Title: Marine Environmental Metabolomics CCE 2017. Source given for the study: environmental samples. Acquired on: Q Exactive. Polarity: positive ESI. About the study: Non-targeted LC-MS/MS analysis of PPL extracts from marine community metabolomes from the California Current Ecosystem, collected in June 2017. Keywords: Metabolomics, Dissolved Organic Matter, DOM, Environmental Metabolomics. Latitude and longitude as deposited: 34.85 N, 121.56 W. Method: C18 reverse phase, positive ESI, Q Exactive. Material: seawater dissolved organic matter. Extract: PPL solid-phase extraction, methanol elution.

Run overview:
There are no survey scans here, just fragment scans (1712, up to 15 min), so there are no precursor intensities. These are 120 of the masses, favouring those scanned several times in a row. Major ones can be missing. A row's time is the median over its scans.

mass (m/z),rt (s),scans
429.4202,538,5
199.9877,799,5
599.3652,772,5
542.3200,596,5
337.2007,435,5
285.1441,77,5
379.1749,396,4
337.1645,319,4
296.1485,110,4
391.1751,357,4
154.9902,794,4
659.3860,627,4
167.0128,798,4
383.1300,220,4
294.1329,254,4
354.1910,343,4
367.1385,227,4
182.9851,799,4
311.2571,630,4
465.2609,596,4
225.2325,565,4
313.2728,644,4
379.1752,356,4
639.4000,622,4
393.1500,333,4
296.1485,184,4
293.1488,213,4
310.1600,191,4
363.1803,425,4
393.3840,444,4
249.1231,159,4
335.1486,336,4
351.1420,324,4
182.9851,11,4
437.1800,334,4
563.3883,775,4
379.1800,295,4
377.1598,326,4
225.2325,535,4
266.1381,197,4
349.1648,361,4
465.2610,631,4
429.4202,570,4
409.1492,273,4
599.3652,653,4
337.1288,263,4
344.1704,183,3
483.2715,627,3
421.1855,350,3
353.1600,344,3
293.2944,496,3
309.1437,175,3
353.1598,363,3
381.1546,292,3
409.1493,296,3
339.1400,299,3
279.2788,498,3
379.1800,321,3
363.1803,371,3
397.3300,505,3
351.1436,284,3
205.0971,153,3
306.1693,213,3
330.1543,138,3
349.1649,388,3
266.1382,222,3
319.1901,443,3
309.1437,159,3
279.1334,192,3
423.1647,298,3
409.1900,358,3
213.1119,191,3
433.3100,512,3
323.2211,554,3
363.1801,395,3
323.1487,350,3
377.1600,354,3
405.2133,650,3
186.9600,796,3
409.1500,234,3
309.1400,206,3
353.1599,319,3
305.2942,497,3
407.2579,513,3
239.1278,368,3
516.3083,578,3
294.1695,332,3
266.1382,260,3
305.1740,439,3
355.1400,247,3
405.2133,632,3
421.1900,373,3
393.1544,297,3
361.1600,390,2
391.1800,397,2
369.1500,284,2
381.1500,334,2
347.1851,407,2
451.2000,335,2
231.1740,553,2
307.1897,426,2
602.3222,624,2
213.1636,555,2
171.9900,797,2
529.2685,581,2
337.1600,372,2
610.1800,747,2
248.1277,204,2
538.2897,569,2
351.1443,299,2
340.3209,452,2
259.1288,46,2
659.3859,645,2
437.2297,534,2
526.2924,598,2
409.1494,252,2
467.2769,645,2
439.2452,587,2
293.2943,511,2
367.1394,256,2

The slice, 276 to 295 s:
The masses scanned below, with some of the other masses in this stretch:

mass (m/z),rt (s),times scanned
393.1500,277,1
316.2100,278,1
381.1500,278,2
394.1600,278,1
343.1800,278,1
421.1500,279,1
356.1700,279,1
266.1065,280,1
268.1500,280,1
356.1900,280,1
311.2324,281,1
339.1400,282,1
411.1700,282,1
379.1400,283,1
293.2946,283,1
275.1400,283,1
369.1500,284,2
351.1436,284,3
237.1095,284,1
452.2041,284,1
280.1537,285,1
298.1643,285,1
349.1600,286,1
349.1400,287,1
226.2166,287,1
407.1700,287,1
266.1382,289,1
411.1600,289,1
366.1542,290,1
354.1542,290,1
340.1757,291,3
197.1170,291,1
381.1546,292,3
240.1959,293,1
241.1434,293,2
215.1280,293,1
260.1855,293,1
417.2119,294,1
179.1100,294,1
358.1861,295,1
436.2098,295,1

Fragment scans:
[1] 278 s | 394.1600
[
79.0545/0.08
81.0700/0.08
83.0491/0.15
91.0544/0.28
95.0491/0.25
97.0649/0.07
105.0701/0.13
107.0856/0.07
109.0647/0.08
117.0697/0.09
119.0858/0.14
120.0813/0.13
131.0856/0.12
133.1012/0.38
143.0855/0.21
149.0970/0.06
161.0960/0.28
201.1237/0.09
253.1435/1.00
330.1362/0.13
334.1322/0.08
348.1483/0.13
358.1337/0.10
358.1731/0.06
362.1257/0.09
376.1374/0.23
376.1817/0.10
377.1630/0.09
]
Fragments with one fitting formula: 143.0855 C11H11+, 119.0858 C9H11+, 95.0491 C6H7O+, 91.0544 C7H7+, 83.0491 C5H7O+. Possible markers: 91.0544 (benzyl or tropylium). Formula candidates: C18H24N3O7+ 0.13.

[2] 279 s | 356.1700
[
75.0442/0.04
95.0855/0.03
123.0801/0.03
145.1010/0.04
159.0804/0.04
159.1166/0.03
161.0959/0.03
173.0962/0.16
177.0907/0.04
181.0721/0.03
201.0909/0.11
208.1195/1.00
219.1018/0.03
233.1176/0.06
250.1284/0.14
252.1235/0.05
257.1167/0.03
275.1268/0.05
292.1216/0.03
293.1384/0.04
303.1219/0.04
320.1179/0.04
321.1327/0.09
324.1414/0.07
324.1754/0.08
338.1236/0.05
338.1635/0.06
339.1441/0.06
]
Assigned product ions: 339.1441 C17H23O7+, 321.1327 C17H21O6+, 250.1284 C10H20NO6+, 173.0962 C12H13O+. Best ion formula, uncertain: C17H26NO7+.

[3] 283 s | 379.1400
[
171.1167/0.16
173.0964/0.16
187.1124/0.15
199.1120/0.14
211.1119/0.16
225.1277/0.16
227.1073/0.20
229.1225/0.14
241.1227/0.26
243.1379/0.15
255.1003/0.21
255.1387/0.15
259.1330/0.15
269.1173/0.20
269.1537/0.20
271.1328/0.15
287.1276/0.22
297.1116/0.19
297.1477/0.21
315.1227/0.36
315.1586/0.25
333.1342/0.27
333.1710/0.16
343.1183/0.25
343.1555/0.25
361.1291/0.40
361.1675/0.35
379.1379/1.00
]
Ion formula C19H23O8+; adduct and structure open. (p = 0.98)

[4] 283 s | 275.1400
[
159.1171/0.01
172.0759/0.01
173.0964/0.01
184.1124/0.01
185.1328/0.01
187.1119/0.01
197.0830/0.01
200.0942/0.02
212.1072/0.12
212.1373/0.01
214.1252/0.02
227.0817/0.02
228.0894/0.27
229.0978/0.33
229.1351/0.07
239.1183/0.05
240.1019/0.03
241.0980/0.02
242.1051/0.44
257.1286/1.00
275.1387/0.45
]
Assigned product ions: 257.1286 C15H17N2O2+, 229.0978 C13H13N2O2+. Likely formula C15H18N2O3 ([M+H]+, ion C15H19N2O3+). (p = 0.94)

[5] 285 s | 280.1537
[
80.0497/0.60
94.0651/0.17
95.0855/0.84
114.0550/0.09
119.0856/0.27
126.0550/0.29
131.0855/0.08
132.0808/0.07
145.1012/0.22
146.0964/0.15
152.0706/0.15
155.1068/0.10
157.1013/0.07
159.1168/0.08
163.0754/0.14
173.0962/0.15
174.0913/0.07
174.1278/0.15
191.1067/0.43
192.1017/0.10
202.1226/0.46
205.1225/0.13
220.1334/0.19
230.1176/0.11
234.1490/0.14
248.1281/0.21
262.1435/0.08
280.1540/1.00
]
Fragment formulas: 202.1226 C13H16NO+, 95.0855 C7H11+, 80.0497 C5H6N+. Ion formula C15H22NO4+; adduct and structure open. Possibly formed in the source. (p = 1.00)

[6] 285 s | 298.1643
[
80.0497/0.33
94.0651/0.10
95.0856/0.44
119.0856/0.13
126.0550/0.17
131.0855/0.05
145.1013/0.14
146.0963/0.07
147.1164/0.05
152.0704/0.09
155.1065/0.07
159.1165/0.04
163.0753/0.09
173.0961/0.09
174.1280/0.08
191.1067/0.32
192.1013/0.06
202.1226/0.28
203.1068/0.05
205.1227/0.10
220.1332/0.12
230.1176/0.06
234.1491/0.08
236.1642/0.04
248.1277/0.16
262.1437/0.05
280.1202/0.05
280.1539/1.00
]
Ion formula C15H24NO5+; adduct and structure open. (p = 0.94)

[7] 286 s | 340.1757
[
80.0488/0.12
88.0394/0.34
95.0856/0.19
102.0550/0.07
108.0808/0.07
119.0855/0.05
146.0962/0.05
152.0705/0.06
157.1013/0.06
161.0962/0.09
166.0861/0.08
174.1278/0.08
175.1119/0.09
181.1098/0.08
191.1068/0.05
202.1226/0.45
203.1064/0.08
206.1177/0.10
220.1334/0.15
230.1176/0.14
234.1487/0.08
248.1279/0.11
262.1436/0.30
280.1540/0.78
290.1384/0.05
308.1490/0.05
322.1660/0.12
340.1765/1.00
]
Likely formula C17H25NO6 ([M+H]+, ion C17H26NO6+). (p = 0.92) Class: Carboxylic acids and derivatives.

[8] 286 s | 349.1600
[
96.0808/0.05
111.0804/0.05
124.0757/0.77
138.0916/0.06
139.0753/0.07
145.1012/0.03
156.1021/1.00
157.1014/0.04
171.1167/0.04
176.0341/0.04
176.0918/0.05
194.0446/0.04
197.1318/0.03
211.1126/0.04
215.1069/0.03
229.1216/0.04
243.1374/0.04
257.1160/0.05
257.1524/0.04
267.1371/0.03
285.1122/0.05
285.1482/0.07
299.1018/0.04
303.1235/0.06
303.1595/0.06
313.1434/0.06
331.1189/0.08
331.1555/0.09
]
Likely calcium adduct ion: CaC14H31NO4S+. (p = 0.51)

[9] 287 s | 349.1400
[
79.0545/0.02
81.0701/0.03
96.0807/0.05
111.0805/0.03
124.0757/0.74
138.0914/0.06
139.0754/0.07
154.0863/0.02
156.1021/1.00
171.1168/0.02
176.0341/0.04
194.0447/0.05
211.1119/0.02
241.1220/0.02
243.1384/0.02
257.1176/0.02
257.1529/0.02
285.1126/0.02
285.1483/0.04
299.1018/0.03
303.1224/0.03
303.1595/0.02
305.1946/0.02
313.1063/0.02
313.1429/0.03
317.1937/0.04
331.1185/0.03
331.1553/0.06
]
Fragments with one fitting formula: 156.1021 C8H14NO2+, 138.0914 C8H12NO+, 124.0757 C7H10NO+, 96.0807 C6H10N+. Formula candidates: C17H21N2O6+ 0.13.

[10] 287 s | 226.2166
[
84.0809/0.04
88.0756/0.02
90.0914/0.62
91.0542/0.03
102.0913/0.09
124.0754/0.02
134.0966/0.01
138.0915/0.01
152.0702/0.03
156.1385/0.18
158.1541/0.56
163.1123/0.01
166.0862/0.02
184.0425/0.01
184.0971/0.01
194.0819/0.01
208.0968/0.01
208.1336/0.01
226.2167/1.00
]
Mass differences fit C5H8 to 158.1541. Likely formula C14H27NO ([M+H]+, ion C14H28NO+). (p = 0.70)

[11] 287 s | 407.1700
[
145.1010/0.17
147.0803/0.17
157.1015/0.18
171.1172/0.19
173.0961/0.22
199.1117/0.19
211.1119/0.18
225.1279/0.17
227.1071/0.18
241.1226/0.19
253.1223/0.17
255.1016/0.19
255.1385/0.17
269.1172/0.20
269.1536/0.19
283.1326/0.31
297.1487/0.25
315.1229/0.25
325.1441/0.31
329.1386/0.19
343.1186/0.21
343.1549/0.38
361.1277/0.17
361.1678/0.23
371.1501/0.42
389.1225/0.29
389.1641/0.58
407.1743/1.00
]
Mass differences fit 2 H2O to 371.1501, C2H6O to 361.1277, CH2O2 + H2O to 343.1549, C6H12O6 to 227.1071. Fragments with one fitting formula: 171.1172 C13H15+, 157.1015 C12H13+.

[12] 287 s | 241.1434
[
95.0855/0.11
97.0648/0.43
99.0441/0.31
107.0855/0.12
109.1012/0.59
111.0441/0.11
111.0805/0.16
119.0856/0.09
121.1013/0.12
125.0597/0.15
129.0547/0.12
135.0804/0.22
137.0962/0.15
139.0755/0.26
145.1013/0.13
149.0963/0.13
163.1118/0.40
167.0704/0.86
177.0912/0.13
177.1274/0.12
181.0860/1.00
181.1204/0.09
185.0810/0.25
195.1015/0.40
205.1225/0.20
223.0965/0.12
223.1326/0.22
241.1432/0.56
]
Likely formula C13H20O4 ([M+H]+, ion C13H21O4+). (p = 0.97)

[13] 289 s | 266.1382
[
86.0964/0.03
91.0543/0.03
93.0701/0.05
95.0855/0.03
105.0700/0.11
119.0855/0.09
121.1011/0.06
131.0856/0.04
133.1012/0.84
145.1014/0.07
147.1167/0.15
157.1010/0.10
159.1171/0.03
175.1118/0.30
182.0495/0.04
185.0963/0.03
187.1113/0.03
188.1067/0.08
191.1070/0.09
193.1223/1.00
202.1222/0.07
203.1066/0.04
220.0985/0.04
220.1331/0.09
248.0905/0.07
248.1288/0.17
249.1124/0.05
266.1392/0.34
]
Ion formula C14H20NO4+; adduct and structure open. (p = 0.99)

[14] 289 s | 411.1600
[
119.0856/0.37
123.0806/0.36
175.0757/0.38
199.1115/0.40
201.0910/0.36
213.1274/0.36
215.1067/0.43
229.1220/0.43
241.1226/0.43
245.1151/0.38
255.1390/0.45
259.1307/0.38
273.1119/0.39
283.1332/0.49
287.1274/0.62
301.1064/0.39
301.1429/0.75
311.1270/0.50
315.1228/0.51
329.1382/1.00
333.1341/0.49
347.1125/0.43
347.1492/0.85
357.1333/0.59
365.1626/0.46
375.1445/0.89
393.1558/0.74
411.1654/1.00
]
Likely calcium adduct ion: CaC15H33NO7S+. (p = 0.65)

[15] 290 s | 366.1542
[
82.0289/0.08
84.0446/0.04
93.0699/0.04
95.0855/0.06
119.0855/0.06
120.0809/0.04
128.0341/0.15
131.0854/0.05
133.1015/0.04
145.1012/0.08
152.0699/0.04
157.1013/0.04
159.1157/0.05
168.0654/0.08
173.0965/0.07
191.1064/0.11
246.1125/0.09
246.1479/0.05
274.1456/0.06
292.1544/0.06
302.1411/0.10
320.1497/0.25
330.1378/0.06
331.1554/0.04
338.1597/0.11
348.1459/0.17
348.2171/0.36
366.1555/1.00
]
Mass differences fit CO to 338.1597, CH2O2 to 320.1497, C2H2O3 to 292.1544. Likely formula C18H23NO7 ([M+H]+, ion C18H24NO7+). (p = 0.84)

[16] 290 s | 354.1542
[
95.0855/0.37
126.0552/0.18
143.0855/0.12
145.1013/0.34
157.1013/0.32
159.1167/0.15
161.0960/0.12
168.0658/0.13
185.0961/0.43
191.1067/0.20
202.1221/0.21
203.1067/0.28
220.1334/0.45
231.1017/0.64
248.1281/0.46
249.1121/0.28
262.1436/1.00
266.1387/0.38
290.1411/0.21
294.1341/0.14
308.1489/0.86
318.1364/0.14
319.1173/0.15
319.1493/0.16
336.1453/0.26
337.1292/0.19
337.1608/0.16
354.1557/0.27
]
Ion formula C17H24NO7+; adduct and structure open. (p = 1.00)

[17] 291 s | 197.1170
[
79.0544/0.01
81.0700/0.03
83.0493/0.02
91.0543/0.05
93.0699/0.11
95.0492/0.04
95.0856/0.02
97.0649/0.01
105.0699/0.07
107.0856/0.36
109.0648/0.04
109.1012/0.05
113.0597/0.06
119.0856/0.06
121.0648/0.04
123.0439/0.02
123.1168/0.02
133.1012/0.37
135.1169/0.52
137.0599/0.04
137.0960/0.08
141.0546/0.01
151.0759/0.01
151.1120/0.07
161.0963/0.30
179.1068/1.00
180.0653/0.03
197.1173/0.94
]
Neutral formula C11H16O3 ([M+H]+); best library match Loliolide, SMILES C12(C)CC(O)CC(C)(C)C1=CC(=O)O2. Compound class: Benzofurans.

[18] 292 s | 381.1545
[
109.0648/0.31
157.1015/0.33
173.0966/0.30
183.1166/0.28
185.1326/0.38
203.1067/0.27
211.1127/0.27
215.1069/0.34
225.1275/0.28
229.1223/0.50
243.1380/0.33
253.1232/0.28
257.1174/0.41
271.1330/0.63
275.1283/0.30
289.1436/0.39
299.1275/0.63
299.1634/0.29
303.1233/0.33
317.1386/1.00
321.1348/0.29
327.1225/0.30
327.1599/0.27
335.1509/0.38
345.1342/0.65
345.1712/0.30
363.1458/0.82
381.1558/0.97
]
Likely formula C19H24O8 ([M+H]+, ion C19H25O8+). (p = 0.96)

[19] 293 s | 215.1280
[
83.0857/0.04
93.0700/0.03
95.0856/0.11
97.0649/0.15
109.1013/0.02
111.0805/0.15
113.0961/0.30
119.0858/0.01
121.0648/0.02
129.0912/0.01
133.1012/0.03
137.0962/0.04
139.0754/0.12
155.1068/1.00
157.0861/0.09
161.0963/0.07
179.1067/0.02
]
Mass differences fit C2H4O2 to 155.1068. Assigned product ions: 155.1068 C9H15O2+, 113.0961 C7H13O+. [M+H]+ of C11H18O4; best candidate, uncertain: 8,10-dioxoundecanoic acid, CC(=O)CC(=O)CCCCCCC(=O)O. (p = 0.60). Class: Keto acids and derivatives.
Candidates for C11H18O4 [M+H]+, with the chance of each:
8,10-dioxoundecanoic acid, CC(=O)CC(=O)CCCCCCC(=O)O (0.60)
6,8-dioxononyl acetate, CC(=O)CC(=O)CCCCCOC(C)=O (0.03)
other (0.37)

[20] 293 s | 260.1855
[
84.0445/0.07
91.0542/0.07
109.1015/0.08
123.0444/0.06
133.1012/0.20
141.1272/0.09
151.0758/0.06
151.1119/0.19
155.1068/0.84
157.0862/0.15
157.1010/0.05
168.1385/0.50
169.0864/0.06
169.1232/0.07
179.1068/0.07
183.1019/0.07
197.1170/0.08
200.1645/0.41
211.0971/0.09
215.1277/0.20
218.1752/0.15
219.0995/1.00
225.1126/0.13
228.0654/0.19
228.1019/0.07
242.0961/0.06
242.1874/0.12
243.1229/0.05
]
Mass differences fit C2H2O to 218.1752, C2H7N to 215.1277, C2H4O2 to 200.1645. Best ion formula, uncertain: C13H26NO4+. This spectrum alone may not be enough to confirm it. (p = 0.72)

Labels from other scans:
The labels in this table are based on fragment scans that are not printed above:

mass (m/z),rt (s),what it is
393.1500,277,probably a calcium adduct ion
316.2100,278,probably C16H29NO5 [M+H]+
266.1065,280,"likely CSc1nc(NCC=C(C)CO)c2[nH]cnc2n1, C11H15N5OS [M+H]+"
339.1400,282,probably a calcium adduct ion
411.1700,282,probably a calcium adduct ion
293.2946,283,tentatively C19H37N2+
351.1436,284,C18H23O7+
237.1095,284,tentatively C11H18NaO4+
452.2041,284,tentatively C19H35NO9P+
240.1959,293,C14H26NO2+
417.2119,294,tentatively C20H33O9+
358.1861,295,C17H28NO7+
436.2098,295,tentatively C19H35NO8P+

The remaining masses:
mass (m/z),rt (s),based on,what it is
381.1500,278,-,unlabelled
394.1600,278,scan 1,unlabelled
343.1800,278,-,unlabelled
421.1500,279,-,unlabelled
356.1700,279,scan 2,tentatively C17H26NO7+
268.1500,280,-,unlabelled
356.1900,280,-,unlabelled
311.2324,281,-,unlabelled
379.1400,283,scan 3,C19H23O8+
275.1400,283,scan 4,probably C15H18N2O3 [M+H]+
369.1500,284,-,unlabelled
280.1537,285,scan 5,C15H22NO4+
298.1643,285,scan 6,C15H24NO5+
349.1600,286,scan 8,probably a calcium adduct ion
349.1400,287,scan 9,unlabelled
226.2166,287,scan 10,probably C14H27NO [M+H]+
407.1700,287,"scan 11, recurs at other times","unlabelled (perhaps background, or a peak's tail)"
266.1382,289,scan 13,C14H20NO4+
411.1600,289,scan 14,probably a calcium adduct ion
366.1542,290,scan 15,probably C18H23NO7 [M+H]+
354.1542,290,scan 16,C17H24NO7+
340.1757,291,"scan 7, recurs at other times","probably C17H25NO6 [M+H]+ (perhaps background, or a peak's tail)"
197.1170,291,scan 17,"putatively Loliolide, C11H16O3 [M+H]+"
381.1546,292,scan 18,probably C19H24O8 [M+H]+
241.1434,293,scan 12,probably C13H20O4 [M+H]+
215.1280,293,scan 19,"tentatively 8,10-dioxoundecanoic acid, C11H18O4 [M+H]+"
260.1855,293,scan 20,tentatively C13H26NO4+
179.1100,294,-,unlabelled